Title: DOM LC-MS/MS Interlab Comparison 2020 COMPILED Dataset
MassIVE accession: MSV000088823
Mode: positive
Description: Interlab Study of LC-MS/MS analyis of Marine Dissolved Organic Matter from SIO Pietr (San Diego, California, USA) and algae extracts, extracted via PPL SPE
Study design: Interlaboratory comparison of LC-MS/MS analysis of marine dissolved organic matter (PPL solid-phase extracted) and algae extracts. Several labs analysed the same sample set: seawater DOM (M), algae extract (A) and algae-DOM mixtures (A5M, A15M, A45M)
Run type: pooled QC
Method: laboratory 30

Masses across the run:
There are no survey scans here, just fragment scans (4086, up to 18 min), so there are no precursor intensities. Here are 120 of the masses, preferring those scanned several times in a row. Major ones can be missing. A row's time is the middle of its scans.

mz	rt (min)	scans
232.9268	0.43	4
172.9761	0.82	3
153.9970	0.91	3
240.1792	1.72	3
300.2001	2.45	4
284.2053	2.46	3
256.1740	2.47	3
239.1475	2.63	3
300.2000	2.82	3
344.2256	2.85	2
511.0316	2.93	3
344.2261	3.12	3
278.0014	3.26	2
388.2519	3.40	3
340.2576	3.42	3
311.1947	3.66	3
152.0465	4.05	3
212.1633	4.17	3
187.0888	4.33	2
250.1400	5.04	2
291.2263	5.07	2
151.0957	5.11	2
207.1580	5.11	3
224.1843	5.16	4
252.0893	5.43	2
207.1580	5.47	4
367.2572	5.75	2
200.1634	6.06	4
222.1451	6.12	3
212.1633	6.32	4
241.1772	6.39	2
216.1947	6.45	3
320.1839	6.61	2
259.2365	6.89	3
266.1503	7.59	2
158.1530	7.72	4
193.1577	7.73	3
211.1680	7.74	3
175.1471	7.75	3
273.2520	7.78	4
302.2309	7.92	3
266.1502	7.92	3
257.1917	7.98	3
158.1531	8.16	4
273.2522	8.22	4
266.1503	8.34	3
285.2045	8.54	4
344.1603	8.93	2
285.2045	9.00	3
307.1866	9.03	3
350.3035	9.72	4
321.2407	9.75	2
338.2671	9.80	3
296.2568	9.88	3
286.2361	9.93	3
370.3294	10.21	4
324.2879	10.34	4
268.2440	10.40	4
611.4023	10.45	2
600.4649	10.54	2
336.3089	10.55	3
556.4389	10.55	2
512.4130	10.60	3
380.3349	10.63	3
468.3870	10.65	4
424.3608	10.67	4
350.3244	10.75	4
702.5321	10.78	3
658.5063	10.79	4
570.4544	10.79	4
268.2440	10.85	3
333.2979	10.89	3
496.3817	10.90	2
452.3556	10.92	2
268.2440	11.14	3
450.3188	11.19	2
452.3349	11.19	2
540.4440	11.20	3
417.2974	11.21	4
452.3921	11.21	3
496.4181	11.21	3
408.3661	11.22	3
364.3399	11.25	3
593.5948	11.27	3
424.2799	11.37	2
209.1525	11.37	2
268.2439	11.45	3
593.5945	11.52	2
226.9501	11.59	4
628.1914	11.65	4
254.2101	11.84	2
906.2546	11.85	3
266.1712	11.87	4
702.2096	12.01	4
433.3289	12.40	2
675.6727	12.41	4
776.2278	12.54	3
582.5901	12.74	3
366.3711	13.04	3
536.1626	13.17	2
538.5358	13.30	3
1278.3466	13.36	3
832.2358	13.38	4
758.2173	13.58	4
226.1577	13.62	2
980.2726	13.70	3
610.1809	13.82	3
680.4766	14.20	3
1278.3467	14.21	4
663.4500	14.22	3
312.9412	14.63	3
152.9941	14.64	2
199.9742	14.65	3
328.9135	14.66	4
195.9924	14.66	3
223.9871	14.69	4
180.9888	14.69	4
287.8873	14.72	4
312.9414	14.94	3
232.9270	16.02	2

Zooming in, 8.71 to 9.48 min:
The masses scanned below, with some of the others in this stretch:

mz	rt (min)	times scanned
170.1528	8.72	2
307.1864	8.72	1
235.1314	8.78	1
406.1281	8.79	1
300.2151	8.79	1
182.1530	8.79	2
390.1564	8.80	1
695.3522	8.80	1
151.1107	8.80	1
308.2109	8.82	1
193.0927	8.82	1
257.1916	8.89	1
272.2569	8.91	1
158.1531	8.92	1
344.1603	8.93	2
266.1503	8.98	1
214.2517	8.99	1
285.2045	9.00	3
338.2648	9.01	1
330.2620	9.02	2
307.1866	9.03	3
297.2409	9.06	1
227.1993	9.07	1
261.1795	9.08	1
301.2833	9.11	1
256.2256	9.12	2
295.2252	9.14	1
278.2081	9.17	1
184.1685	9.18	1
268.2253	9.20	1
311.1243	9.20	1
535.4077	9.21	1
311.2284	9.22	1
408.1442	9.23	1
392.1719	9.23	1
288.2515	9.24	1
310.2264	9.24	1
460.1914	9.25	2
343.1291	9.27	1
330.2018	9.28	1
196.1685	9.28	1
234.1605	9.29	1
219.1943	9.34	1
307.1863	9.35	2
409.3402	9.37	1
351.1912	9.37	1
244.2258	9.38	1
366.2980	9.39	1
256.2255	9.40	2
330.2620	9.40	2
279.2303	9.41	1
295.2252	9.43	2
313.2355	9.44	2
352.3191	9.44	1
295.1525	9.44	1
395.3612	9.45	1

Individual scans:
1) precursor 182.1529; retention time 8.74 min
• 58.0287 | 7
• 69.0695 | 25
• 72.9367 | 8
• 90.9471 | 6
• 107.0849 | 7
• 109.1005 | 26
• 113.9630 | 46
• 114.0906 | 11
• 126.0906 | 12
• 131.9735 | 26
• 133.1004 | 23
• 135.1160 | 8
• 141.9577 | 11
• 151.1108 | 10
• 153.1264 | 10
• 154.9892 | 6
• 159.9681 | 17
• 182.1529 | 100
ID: Likely formula C11H19NO ([M+H]+, ion C11H20NO+).
Annotated peaks: 58.0287 C2H4NO+; 69.0695 C5H9+; 107.0849 C8H11+ loss of C3H9NO; 109.1005 C8H13+ loss of C3H7NO; 114.0906 C6H12NO+ loss of C5H8; 126.0906 C7H12NO+ loss of C4H8; 133.1004 C10H13+; 135.1160 C10H15+ loss of CH5NO; 151.1108 C10H15O+ loss of CH5N; 153.1264 C10H17O+ loss of CH3N; 182.1529 precursor

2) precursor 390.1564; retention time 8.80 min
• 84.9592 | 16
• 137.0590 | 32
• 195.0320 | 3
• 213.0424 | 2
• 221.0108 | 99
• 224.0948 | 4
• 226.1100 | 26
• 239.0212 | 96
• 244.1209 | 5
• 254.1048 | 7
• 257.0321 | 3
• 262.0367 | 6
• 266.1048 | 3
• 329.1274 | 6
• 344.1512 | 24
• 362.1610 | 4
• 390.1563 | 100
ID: Mass differences fit CH2O2 to 344.1512. By mass alone: 137.0590 C8H9O2+.

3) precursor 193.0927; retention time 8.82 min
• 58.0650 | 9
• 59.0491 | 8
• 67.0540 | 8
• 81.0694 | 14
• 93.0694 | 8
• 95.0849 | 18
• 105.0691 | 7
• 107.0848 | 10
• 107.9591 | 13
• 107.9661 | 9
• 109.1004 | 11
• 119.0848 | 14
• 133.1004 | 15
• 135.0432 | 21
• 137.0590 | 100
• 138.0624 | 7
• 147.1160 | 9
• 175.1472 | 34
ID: By mass alone: 147.1160 C11H15+, 133.1004 C10H13+, 119.0848 C9H11+, 95.0849 C7H11+, 93.0694 C7H9+, 81.0694 C6H9+, 67.0540 C5H7+, 59.0491 C3H7O+, 58.0650 C3H8N+.

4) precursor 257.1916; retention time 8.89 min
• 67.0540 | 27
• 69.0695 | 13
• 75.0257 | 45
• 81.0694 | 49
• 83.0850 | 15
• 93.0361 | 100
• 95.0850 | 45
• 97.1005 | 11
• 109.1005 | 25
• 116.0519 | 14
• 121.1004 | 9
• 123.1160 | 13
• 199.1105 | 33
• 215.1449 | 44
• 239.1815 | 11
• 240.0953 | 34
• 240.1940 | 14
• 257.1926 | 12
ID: Reads as aluminium adduct ion (AlC13H28NO2+).

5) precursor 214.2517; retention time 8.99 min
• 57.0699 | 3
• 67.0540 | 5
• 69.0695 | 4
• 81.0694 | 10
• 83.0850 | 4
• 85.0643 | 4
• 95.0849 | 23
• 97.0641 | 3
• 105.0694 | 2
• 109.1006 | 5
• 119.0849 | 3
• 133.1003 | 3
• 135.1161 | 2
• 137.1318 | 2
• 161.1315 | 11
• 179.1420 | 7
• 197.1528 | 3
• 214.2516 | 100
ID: Tentative composition C14H32N+.

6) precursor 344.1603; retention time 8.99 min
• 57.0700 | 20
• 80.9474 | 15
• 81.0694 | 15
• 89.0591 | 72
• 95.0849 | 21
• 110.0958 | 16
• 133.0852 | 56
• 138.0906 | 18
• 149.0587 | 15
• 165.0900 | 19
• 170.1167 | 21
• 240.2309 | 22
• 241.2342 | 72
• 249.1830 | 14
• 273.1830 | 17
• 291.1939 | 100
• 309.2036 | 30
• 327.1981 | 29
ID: By mass alone: 170.1167 C9H16NO2+, 165.0900 C10H13O2+, 138.0906 C8H12NO+, 133.0852 C6H13O3+, 110.0958 C7H12N+, 95.0849 C7H11+, 89.0591 C4H9O2+, 81.0694 C6H9+, 57.0700 C4H9+. Commonly read as 133.0852 (polyethylene glycol unit), 89.0591 (polyethylene glycol unit), though other structures fit.

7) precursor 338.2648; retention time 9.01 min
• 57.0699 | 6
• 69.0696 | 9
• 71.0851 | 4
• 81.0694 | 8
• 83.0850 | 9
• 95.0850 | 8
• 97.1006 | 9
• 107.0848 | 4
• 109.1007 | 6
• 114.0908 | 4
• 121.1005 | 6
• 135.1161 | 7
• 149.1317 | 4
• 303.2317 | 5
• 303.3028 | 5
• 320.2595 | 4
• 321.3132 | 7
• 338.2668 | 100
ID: By mass alone: 135.1161 C10H15+, 121.1005 C9H13+, 114.0908 C6H12NO+, 109.1007 C8H13+, 107.0848 C8H11+, 97.1006 C7H13+, 95.0850 C7H11+, 83.0850 C6H11+, 81.0694 C6H9+, 71.0851 C5H11+, 69.0696 C5H9+, 57.0699 C4H9+.

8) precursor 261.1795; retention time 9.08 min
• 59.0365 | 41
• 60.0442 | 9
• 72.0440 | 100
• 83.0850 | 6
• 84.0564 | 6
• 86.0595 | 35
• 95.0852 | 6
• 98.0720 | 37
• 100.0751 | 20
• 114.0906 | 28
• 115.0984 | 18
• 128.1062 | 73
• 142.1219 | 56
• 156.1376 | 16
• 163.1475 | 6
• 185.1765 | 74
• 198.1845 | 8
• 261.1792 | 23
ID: Likely formula C12H24N2O4 ([M+H]+, ion C12H25N2O4+).
Annotated peaks: 60.0442 C2H6NO+; 72.0440 C3H6NO+; 83.0850 C6H11+; 86.0595 C4H8NO+; 95.0852 C7H11+; 100.0751 C5H10NO+; 114.0906 C6H12NO+; 128.1062 C7H14NO+; 142.1219 C8H16NO+; 156.1376 C9H18NO+; 261.1792 precursor

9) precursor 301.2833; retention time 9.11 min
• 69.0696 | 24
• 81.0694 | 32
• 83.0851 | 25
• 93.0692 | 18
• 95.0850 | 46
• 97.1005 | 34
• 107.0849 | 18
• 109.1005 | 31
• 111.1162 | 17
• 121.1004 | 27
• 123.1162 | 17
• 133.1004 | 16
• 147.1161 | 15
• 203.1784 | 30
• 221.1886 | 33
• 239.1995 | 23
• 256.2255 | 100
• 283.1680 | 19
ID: Mass differences fit C2H7N to 256.2255. By mass alone: 111.1162 C8H15+, 97.1005 C7H13+, 95.0850 C7H11+, 93.0692 C7H9+, 83.0851 C6H11+, 81.0694 C6H9+, 69.0696 C5H9+. Ranked ion formulas (unconfirmed): C17H37N2O2+ 0.25.

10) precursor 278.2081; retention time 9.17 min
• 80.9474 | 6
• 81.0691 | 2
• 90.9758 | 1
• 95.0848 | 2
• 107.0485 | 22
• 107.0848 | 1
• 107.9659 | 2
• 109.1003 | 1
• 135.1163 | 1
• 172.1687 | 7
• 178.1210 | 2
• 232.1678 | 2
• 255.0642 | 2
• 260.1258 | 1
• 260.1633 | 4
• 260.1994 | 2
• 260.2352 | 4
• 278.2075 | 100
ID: By mass alone: 172.1687 C10H22NO+, 95.0848 C7H11+, 81.0691 C6H9+.

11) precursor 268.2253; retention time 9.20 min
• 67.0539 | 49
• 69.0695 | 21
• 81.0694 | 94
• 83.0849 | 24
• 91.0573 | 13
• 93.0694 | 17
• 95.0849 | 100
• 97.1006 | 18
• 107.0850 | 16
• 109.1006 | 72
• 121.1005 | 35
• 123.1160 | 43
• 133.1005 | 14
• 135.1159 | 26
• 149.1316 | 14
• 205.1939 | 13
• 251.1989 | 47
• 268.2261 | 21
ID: Composition C16H30NO2+; not identified further.
Annotated peaks: 67.0539 C5H7+; 69.0695 C5H9+; 81.0694 C6H9+; 83.0849 C6H11+; 93.0694 C7H9+; 95.0849 C7H11+; 97.1006 C7H13+; 107.0850 C8H11+; 109.1006 C8H13+; 121.1005 C9H13+; 123.1160 C9H15+; 133.1005 C10H13+; 135.1159 C10H15+; 149.1316 C11H17+; 205.1939 C15H25+ loss of CH5NO2; 251.1989 C16H27O2+ loss of NH3; 268.2261 precursor

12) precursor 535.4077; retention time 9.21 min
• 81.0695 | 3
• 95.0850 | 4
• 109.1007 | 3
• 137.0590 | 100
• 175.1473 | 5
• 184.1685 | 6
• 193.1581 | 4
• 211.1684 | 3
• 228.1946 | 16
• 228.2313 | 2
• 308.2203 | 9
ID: Tentative composition C31H55N2O5+.
Annotated peaks: 137.0590 C8H9O2+; 175.1473 C13H19+; 184.1685 C11H22NO+; 193.1581 C13H21O+; 228.1946 C13H26NO2+; 308.2203 C18H30NO3+

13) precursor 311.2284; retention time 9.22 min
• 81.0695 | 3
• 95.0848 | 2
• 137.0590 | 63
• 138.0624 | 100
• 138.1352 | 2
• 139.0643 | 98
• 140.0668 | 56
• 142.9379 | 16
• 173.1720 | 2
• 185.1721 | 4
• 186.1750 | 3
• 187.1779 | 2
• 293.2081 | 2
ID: Tentative composition C17H31N2O3+. Some main peaks are unassigned, so the spectrum may be mixed.

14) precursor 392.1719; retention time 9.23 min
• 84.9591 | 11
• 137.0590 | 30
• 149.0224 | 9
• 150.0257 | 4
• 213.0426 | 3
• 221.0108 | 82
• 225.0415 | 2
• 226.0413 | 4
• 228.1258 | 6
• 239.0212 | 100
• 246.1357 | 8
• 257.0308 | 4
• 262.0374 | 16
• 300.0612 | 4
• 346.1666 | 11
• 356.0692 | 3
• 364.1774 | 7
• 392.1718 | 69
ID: Mass differences fit CH2O2 to 346.1666. By mass alone: 137.0590 C8H9O2+.

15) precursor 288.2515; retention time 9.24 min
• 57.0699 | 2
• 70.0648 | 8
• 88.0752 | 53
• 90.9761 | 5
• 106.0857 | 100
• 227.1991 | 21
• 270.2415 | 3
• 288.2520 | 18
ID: [M+H]+ of Lauryl diethanolamide (C16H33NO3); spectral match. CCCCCCCCCCCC(=O)N(CCO)CCO Chain isomers are possible. (Lipids and lipid-like molecules / Fatty Acyls).
Annotated peaks: 57.0699 C4H9+; 70.0648 C4H8N+; 88.0752 C4H10NO+; 106.0857 C4H12NO2+; 227.1991 C14H27O2+ loss of C2H7NO; 270.2415 C16H32NO2+ loss of H2O; 288.2520 precursor

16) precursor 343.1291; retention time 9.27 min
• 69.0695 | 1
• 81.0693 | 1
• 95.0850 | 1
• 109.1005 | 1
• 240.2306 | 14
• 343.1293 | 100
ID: By mass alone: 109.1005 C8H13+, 95.0850 C7H11+, 81.0693 C6H9+.

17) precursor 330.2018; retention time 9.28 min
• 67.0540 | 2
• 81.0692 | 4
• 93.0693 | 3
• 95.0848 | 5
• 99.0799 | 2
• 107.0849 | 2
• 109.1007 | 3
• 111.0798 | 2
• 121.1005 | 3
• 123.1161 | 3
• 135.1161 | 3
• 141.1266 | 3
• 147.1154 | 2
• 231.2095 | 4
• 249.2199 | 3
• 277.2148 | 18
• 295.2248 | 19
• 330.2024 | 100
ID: By mass alone: 141.1266 C9H17O+, 135.1161 C10H15+, 123.1161 C9H15+, 121.1005 C9H13+, 111.0798 C7H11O+, 109.1007 C8H13+, 107.0849 C8H11+, 99.0799 C6H11O+, 95.0848 C7H11+, 93.0693 C7H9+, 81.0692 C6H9+, 67.0540 C5H7+.

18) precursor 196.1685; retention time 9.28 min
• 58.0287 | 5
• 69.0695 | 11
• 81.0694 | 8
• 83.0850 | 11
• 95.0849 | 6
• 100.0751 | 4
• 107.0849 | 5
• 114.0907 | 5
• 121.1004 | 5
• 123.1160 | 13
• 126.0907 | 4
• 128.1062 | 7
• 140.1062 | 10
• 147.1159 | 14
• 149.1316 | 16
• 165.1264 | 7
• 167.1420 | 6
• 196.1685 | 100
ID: Composition C12H22NO+; not identified further.
Annotated peaks: 58.0287 C2H4NO+; 69.0695 C5H9+; 81.0694 C6H9+; 83.0850 C6H11+; 95.0849 C7H11+; 100.0751 C5H10NO+ loss of C7H12; 107.0849 C8H11+ loss of C4H11NO; 114.0907 C6H12NO+ loss of C6H10; 121.1004 C9H13+ loss of C3H9NO; 123.1160 C9H15+ loss of C3H7NO; 126.0907 C7H12NO+ loss of C5H10; 128.1062 C7H14NO+ loss of C5H8; 140.1062 C8H14NO+ loss of C4H8; 147.1159 C11H15+; 149.1316 C11H17+ loss of CH5NO; 165.1264 C11H17O+ loss of CH5N; 167.1420 C11H19O+ loss of CH3N; 196.1685 precursor

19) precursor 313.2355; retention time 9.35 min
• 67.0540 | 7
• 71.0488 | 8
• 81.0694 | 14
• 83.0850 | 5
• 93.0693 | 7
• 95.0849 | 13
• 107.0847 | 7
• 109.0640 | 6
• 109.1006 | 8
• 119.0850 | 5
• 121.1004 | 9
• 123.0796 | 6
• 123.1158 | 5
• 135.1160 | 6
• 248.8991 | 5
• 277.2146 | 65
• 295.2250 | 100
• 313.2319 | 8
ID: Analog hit: FA 18:2;O3 | [M+H-H2O]+ | delta +2.0157 | +H2. Ion formula C18H33O4+. The scaffold is a hypothesis.
Annotated peaks: 67.0540 C5H7+; 81.0694 C6H9+; 83.0850 C6H11+; 93.0693 C7H9+; 95.0849 C7H11+; 107.0847 C8H11+; 109.0640 C7H9O+; 109.1006 C8H13+; 119.0850 C9H11+; 121.1004 C9H13+; 123.0796 C8H11O+; 123.1158 C9H15+; 135.1160 C10H15+; 277.2146 C18H29O2+ loss of 2 H2O; 295.2250 C18H31O3+ loss of H2O; 313.2319 precursor

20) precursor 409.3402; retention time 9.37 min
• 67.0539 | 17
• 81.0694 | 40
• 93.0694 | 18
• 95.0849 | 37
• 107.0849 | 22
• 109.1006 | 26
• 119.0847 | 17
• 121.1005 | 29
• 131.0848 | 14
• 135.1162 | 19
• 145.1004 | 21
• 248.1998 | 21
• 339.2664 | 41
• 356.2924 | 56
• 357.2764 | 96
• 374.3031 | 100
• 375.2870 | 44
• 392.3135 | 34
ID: Tentative composition C24H45N2O3+.
Annotated peaks: 67.0539 C5H7+; 81.0694 C6H9+; 93.0694 C7H9+; 95.0849 C7H11+; 107.0849 C8H11+; 109.1006 C8H13+; 119.0847 C9H11+; 121.1005 C9H13+; 131.0848 C10H11+; 135.1162 C10H15+; 145.1004 C11H13+; 248.1998 C16H26NO+; 356.2924 C24H38NO+ loss of 2 H2O + NH3; 374.3031 C24H40NO2+ loss of H2O + NH3; 392.3135 C24H42NO3+ loss of NH3

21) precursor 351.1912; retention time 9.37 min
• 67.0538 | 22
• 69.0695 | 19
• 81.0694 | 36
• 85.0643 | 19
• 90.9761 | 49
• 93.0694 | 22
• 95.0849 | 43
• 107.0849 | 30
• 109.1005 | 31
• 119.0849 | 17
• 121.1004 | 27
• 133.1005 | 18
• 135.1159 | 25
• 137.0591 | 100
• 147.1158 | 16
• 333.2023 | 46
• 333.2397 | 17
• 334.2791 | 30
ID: Likely formula C18H32O4 ([M+K]+, ion C18H32KO4+). Another ion of the same compound would help confirm this.
Annotated peaks: 67.0538 C5H7+; 69.0695 C5H9+; 81.0694 C6H9+; 85.0643 C5H9O+; 93.0694 C7H9+; 95.0849 C7H11+; 107.0849 C8H11+; 109.1005 C8H13+; 119.0849 C9H11+; 121.1004 C9H13+; 133.1005 C10H13+; 135.1159 C10H15+; 137.0591 C8H9O2+; 147.1158 C11H15+

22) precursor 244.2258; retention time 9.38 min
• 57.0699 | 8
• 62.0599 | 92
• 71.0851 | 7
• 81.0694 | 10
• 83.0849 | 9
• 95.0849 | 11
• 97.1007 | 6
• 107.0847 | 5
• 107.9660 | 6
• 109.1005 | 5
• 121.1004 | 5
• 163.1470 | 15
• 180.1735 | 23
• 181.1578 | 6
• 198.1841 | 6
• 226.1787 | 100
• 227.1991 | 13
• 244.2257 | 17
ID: Lipid: NAE 12:0 (C14H29NO2, [M+H]+).
Annotated peaks: 57.0699 C4H9+; 62.0599 C2H8NO+; 71.0851 C5H11+; 81.0694 C6H9+; 83.0849 C6H11+; 95.0849 C7H11+; 97.1007 C7H13+; 107.0847 C8H11+; 109.1005 C8H13+; 121.1004 C9H13+; 163.1470 C12H19+; 180.1735 C12H22N+; 181.1578 C12H21O+; 198.1841 C12H24NO+ loss of C2H6O; 227.1991 C14H27O2+ loss of NH3; 244.2257 precursor

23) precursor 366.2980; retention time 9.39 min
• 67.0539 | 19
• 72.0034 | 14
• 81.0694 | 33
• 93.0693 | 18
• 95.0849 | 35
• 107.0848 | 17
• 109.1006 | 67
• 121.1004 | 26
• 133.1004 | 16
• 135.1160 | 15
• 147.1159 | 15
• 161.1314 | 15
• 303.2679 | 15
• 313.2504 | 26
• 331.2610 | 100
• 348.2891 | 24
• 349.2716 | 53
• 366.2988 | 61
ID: Composition C22H40NO3+; not identified further.
Annotated peaks: 67.0539 C5H7+; 81.0694 C6H9+; 93.0693 C7H9+; 95.0849 C7H11+; 107.0848 C8H11+; 109.1006 C8H13+; 121.1004 C9H13+; 133.1004 C10H13+; 135.1160 C10H15+; 147.1159 C11H15+; 161.1314 C12H17+; 313.2504 C22H33O+ loss of 2 H2O + NH3; 331.2610 C22H35O2+ loss of H2O + NH3; 349.2716 C22H37O3+ loss of NH3; 366.2988 precursor

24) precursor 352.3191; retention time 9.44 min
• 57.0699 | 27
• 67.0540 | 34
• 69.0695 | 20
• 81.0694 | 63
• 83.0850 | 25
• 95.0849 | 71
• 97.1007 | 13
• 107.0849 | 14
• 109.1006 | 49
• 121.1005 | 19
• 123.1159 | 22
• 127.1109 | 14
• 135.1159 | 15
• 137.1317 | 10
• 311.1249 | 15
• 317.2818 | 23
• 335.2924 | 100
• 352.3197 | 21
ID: Tentatively the lipid FA 22:3 (C22H38O2, [M+NH4]+).
Annotated peaks: 57.0699 C4H9+; 67.0540 C5H7+; 69.0695 C5H9+; 81.0694 C6H9+; 83.0850 C6H11+; 95.0849 C7H11+; 97.1007 C7H13+; 107.0849 C8H11+; 109.1006 C8H13+; 121.1005 C9H13+; 123.1159 C9H15+; 127.1109 C8H15O+; 135.1159 C10H15+; 137.1317 C10H17+; 317.2818 C22H37O+ loss of H2O + NH3; 335.2924 C22H39O2+ loss of NH3; 352.3197 precursor

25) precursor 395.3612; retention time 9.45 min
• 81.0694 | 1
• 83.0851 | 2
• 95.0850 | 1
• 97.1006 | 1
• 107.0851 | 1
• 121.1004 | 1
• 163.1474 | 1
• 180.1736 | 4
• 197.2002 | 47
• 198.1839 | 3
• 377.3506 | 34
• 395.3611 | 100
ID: Tentative composition C24H47N2O2+.
Annotated peaks: 180.1736 C12H22N+; 197.2002 C12H25N2+; 198.1839 C12H24NO+; 377.3506 C24H45N2O+ loss of H2O; 395.3611 precursor

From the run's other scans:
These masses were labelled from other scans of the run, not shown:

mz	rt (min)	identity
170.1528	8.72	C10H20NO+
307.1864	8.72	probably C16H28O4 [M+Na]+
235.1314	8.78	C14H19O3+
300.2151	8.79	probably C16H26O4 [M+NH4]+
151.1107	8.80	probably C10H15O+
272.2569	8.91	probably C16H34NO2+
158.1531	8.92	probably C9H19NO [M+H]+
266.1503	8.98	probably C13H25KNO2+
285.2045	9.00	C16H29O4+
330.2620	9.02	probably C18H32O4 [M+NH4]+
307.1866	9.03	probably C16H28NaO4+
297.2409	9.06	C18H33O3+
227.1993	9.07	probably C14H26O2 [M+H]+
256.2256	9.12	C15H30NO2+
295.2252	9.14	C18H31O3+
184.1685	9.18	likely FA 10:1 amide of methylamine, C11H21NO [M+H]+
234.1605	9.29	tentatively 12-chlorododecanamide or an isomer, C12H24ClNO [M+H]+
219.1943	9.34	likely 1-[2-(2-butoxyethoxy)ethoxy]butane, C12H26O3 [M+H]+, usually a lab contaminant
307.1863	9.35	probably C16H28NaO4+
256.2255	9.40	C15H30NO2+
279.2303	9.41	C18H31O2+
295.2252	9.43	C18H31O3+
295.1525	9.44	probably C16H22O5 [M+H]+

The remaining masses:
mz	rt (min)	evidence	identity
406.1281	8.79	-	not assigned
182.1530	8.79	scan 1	probably C11H19NO [M+H]+
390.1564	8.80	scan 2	not assigned
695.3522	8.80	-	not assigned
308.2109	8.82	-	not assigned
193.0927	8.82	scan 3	not assigned
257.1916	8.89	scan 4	probably an aluminium adduct ion
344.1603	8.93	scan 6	not assigned
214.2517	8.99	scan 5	tentatively C14H32N+
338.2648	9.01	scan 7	not assigned
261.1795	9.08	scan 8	probably C12H24N2O4 [M+H]+
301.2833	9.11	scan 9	not assigned
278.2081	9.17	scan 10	not assigned
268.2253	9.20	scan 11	C16H30NO2+
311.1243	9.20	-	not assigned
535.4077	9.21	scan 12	tentatively C31H55N2O5+
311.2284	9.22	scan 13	tentatively C17H31N2O3+ (the spectrum may be mixed)
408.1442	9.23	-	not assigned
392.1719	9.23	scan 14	not assigned
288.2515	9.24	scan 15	putatively Lauryl diethanolamide or an isomer, C16H33NO3 [M+H]+, usually a lab contaminant
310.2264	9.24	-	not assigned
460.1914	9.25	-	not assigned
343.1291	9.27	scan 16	not assigned
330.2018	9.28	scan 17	not assigned
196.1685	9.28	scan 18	C12H22NO+
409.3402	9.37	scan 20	tentatively C24H45N2O3+
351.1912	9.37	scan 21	probably C18H32O4 [M+K]+
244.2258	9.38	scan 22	NAE 12:0, C14H29NO2 [M+H]+
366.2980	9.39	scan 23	C22H40NO3+
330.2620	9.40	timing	probably [M+NH4]+ of the molecule that gives 351.1912 (C18H32O4)
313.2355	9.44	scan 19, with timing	probably [M+H]+ of the molecule that gives 351.1912 (C18H32O4)
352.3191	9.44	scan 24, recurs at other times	tentatively FA 22:3, C22H38O2 [M+NH4]+ (perhaps background, or a peak's tail)
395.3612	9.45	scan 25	tentatively C24H47N2O2+

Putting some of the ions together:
- At 9.37 min, 3 masses probably come from one molecule, C18H32O4: 351.1912 [M+K]+, 313.2355 [M+H]+ and 330.2620 [M+NH4]+.